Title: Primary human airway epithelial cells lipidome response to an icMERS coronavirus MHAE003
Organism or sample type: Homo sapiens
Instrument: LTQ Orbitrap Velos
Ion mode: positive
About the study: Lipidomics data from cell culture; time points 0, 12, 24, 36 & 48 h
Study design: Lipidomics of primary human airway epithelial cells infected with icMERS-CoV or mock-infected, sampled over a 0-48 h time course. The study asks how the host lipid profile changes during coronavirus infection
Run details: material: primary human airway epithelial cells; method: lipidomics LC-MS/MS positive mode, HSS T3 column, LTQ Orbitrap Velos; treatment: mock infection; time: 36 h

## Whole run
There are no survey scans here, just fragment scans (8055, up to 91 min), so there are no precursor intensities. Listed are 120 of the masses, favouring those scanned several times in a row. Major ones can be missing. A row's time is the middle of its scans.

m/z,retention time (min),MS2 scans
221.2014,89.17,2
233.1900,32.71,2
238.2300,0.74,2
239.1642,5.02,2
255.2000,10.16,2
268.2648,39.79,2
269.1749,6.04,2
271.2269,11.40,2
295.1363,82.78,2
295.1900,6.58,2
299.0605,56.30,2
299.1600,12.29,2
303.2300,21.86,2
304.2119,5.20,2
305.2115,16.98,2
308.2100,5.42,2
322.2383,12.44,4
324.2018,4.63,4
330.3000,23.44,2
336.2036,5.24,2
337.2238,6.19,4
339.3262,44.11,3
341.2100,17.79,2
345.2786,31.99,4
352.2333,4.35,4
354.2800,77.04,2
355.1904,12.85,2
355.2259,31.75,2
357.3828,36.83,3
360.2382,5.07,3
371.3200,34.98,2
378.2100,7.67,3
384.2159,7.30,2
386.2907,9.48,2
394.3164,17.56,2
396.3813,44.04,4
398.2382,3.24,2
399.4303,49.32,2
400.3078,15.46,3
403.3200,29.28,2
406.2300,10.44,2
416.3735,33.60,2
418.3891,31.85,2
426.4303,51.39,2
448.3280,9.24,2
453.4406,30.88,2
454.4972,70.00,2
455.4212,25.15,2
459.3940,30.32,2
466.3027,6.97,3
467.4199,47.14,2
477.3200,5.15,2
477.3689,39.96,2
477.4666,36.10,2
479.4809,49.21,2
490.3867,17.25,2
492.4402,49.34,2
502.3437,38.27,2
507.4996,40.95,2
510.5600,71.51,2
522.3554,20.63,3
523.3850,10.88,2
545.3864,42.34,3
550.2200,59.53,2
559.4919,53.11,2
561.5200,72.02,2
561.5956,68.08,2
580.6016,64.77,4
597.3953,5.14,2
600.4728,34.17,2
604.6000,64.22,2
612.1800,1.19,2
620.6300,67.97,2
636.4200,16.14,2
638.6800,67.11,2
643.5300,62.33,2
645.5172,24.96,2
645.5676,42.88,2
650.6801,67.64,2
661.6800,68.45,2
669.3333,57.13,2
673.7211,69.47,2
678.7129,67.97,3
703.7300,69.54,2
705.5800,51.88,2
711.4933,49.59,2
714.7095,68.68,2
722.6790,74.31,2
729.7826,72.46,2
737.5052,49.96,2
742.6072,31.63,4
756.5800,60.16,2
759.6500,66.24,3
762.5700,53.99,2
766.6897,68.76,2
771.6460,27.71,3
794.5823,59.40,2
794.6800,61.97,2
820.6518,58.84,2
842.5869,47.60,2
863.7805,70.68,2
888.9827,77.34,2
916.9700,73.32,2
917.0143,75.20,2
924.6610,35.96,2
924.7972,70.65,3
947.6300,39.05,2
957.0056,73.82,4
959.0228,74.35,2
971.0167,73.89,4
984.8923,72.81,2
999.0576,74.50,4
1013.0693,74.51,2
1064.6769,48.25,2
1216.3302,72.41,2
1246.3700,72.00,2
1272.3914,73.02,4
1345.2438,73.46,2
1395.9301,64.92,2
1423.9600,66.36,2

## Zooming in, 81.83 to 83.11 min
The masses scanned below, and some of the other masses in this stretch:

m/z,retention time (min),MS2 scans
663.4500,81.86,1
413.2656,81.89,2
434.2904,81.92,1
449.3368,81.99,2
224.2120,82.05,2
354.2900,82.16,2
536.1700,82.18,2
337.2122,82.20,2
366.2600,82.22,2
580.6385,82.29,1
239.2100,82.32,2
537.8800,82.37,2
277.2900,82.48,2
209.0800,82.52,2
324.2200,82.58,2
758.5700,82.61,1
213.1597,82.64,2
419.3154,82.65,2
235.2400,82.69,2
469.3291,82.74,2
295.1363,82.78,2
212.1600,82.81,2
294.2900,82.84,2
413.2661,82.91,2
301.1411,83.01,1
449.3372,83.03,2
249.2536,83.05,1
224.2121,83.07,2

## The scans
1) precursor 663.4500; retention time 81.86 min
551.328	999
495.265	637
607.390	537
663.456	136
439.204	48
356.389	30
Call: [M+H]+ of C42H63O4P, probably Tris(2,4-di-tert-butylphenyl)phosphate, CC(C)(C)c1ccc(OP(=O)(Oc2ccc(C(C)(C)C)cc2C(C)(C)C)Oc2ccc(C(C)(C)C)cc2C(C)(C)C)c(C(C)(C)C)c1. Class: Organic phosphoric acids and derivatives.
Fragment ions: 439.204 C26H32O4P+; 495.265 C30H40O4P+; 551.328 C34H48O4P+; 607.390 C38H56O4P+; 663.456 precursor
Structure candidates for C42H63O4P [M+H]+, most likely first: Tris(2,4-di-tert-butylphenyl)phosphate, CC(C)(C)c1ccc(OP(=O)(Oc2ccc(C(C)(C)C)cc2C(C)(C)C)Oc2ccc(C(C)(C)C)cc2C(C)(C)C)c(C(C)(C)C)c1, p=0.80; tris(3,5-ditert-butylphenyl) phosphate, CC(C)(C)c1cc(OP(=O)(Oc2cc(C(C)(C)C)cc(C(C)(C)C)c2)Oc2cc(C(C)(C)C)cc(C(C)(C)C)c2)cc(C(C)(C)C)c1, p=0.04; not listed, p=0.16

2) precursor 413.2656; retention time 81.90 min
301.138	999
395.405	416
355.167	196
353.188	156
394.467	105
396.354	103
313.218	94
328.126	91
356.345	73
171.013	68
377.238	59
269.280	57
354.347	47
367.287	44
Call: Ion formula probably C24H38NaO4+.

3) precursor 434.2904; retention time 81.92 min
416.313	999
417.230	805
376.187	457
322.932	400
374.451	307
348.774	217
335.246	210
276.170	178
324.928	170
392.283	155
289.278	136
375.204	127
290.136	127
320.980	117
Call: Ion formula probably C25H40NO5+. A better scan would help confirm this. Much of the strong signal is not assigned to this ion.

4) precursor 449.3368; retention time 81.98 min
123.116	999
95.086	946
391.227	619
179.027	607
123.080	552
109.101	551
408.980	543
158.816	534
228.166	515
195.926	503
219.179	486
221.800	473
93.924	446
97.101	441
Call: Ion formula probably C26H45N2O4+.

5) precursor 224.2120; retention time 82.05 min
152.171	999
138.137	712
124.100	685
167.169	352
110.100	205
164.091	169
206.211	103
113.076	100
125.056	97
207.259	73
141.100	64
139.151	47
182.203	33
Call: Composition C13H26N3+; not identified further. A better scan would help confirm this. Much of the strong signal is not assigned to this ion.

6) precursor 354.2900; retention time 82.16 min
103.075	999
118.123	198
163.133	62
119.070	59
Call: Fragments with one fitting formula: 119.070 C5H11O3+, 118.123 C6H16NO+. Formula: undetermined. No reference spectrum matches.

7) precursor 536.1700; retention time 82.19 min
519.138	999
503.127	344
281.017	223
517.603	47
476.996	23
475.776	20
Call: Likely siloxane background ion. A better scan would help confirm this.

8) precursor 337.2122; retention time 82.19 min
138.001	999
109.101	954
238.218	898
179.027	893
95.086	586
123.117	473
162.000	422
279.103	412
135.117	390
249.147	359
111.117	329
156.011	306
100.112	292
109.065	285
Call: Fragments with one fitting formula: 135.117 C10H15+, 123.117 C9H15+, 111.117 C8H15+, 109.101 C8H13+, 100.112 C6H14N+, 95.086 C7H11+. Formula: undetermined. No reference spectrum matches.

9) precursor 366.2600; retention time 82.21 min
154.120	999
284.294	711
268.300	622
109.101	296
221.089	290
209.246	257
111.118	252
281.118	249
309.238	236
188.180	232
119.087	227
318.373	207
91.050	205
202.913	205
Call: Fragments with one fitting formula: 111.118 C8H15+, 109.101 C8H13+. Formula: undetermined. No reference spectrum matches.

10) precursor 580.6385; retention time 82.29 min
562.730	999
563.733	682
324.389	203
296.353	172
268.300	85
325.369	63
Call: Likely inorganic or metal-containing ion.

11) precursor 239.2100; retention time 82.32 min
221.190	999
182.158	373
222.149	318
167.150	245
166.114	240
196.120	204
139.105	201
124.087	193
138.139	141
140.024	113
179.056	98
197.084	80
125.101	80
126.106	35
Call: Composition C14H27N2O+; not identified further. A better scan would help confirm this. Much of the strong signal is not assigned to this ion.

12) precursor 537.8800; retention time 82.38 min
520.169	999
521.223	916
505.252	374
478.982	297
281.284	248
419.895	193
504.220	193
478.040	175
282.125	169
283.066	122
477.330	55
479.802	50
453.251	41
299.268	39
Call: Likely inorganic or metal-containing ion. A better scan would help confirm this.

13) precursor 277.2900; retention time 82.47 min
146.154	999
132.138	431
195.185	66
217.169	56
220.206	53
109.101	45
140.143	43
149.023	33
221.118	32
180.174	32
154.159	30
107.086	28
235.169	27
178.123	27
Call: Formula: undetermined. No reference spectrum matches.

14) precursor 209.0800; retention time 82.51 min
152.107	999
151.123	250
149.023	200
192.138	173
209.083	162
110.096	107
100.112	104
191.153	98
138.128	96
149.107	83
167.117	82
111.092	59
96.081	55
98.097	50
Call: Ion formula probably C11H13O4+. A better scan would help confirm this.

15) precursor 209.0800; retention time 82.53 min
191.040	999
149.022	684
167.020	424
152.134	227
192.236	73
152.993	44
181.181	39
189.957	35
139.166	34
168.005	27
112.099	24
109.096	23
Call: Ion formula probably C11H13O4+. A better scan would help confirm this. Much of the strong signal is not assigned to this ion.

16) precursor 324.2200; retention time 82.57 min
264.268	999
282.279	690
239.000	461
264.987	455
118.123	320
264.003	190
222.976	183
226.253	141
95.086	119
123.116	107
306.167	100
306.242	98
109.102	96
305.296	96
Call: Fragments with one fitting formula: 123.116 C9H15+, 118.123 C6H16NO+, 109.102 C8H13+, 95.086 C7H11+. Formula: undetermined. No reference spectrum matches.

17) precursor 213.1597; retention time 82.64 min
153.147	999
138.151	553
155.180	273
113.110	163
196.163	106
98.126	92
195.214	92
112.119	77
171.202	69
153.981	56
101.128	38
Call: Composition C11H21N2O2+; not identified further. A better scan would help confirm this. Much of the strong signal is not assigned to this ion.

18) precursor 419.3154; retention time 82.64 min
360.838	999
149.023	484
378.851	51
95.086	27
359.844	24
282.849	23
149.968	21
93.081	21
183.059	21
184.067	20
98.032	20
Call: Ion formula probably C26H43O4+. A better scan would help confirm this. Much of the strong signal is not assigned to this ion.

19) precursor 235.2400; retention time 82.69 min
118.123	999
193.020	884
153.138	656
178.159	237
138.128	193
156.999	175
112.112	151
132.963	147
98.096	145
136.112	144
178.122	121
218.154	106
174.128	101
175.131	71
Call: The ion at 118.123 would be the monomer if this is a proton-bound dimer. Fragments with one fitting formula: 118.123 C6H16NO+. Formula: undetermined. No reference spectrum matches.

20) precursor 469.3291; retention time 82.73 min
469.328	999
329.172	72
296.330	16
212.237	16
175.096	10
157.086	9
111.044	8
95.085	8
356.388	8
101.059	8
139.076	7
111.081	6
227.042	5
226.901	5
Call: Fragments with one fitting formula: 139.076 C8H11O2+, 111.044 C6H7O2+, 95.085 C7H11+. Formula: undetermined. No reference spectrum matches.

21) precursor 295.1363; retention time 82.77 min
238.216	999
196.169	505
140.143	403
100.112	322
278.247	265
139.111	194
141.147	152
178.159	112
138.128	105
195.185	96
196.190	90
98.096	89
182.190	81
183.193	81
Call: Fragments with one fitting formula: 100.112 C6H14N+, 98.096 C6H12N+. Formula: undetermined. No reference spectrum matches.

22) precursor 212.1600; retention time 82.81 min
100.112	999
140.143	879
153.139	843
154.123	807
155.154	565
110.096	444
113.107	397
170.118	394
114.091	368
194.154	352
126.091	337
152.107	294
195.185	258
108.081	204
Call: Formula: undetermined. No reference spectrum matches.

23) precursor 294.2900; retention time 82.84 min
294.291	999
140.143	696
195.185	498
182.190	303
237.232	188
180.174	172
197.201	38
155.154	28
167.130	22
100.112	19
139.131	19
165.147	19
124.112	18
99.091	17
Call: Likely formula C18H35N3 ([M+H]+, ion C18H36N3+).
Fragment ions: 140.143 C9H18N+; 155.154 C9H19N2+; 180.174 C12H22N+; 182.190 C12H24N+; 195.185 C12H23N2+; 197.201 C12H25N2+; 237.232 C15H29N2+; 294.291 precursor

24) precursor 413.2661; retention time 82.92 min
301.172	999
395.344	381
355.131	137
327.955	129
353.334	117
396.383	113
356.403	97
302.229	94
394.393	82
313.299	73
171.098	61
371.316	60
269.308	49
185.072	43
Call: Ion formula probably C24H38NaO4+.

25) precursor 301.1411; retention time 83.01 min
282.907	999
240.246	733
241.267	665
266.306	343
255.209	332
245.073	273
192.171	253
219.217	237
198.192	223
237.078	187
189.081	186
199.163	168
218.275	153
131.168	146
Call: Ion formula probably C16H22NaO4+. This ion alone may not settle the call.

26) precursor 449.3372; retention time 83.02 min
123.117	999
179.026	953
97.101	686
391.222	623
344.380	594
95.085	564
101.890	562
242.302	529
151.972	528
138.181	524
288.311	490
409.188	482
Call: Ion formula probably C26H45N2O4+. A better scan would help confirm this.

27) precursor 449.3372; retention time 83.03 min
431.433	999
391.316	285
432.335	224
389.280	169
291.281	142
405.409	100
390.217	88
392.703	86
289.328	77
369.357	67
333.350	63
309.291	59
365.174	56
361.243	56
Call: Ion formula probably C26H45N2O4+.

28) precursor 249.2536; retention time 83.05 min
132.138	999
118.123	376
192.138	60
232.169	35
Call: Fragments with one fitting formula: 132.138 C7H18NO+, 118.123 C6H16NO+. Formula: undetermined. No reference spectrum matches.

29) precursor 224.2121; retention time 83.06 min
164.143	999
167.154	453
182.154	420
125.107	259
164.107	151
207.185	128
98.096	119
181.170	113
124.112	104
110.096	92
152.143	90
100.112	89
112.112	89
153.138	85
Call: Likely formula C13H25N3 ([M+H]+, ion C13H26N3+).
Fragment ions: 98.096 C6H12N+; 100.112 C6H14N+; 110.096 C7H12N+; 112.112 C7H14N+; 124.112 C8H14N+; 125.107 C7H13N2+; 152.143 C10H18N+; 153.138 C9H17N2+; 164.143 C11H18N+; 167.154 C10H19N2+; 181.170 C11H21N2+; 207.185 C13H23N2+
Structure candidates for C13H25N3 [M+H]+, most likely first: CC(C)C1N2CC3(C)CN1CC(C)(C2)C3N, p=0.11; not listed, p=0.89

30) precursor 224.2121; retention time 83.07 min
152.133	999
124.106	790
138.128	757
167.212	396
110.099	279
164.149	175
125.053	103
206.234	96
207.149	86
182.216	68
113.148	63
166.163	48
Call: Composition C13H26N3+; not identified further. A better scan would help confirm this. Much of the strong signal is not assigned to this ion.

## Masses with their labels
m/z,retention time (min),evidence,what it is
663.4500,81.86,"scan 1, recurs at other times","likely Tris(2,4-di-tert-butylphenyl)phosphate, C42H63O4P [M+H]+, usually a lab contaminant (perhaps background, or a peak's tail)"
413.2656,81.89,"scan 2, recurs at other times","tentatively C24H38NaO4+ (perhaps background, or a peak's tail)"
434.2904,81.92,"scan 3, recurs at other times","tentatively C25H40NO5+ (the spectrum may be mixed) (perhaps background, or a peak's tail)"
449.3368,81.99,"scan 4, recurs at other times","tentatively C26H45N2O4+ (perhaps background, or a peak's tail)"
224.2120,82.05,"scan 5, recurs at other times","probably C13H26N3+ (the spectrum may be mixed) (perhaps background, or a peak's tail)"
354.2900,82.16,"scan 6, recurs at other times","unlabelled (perhaps background, or a peak's tail)"
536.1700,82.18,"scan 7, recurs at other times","probably a siloxane background ion (perhaps background, or a peak's tail)"
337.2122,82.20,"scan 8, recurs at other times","unlabelled (perhaps background, or a peak's tail)"
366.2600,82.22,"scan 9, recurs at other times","unlabelled (perhaps background, or a peak's tail)"
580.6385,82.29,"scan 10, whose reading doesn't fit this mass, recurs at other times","unlabelled (perhaps background, or a peak's tail)"
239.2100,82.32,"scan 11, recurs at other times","probably C14H27N2O+ (the spectrum may be mixed) (perhaps background, or a peak's tail)"
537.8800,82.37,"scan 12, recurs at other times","probably an inorganic or metal-containing ion (perhaps background, or a peak's tail)"
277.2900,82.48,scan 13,unlabelled
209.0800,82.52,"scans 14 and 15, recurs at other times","tentatively C11H13O4+ (perhaps background, or a peak's tail)"
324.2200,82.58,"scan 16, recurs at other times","unlabelled (perhaps background, or a peak's tail)"
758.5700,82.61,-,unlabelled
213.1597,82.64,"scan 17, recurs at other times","probably C11H21N2O2+ (the spectrum may be mixed) (perhaps background, or a peak's tail)"
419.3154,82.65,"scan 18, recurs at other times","tentatively C26H43O4+ (the spectrum may be mixed) (perhaps background, or a peak's tail)"
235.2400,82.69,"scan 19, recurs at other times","unlabelled (perhaps background, or a peak's tail)"
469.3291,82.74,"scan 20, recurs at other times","unlabelled (perhaps background, or a peak's tail)"
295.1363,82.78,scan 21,unlabelled
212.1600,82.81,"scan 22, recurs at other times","unlabelled (perhaps background, or a peak's tail)"
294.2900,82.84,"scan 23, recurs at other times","probably C18H35N3 [M+H]+ (perhaps background, or a peak's tail)"
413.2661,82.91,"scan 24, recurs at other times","tentatively C24H38NaO4+ (perhaps background, or a peak's tail)"
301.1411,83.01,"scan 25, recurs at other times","tentatively C16H22NaO4+ (perhaps background, or a peak's tail)"
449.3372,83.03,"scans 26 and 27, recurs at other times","tentatively C26H45N2O4+ (perhaps background, or a peak's tail)"
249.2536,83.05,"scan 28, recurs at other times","unlabelled (perhaps background, or a peak's tail)"
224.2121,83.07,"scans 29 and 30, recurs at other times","probably C13H25N3 [M+H]+ (perhaps background, or a peak's tail)"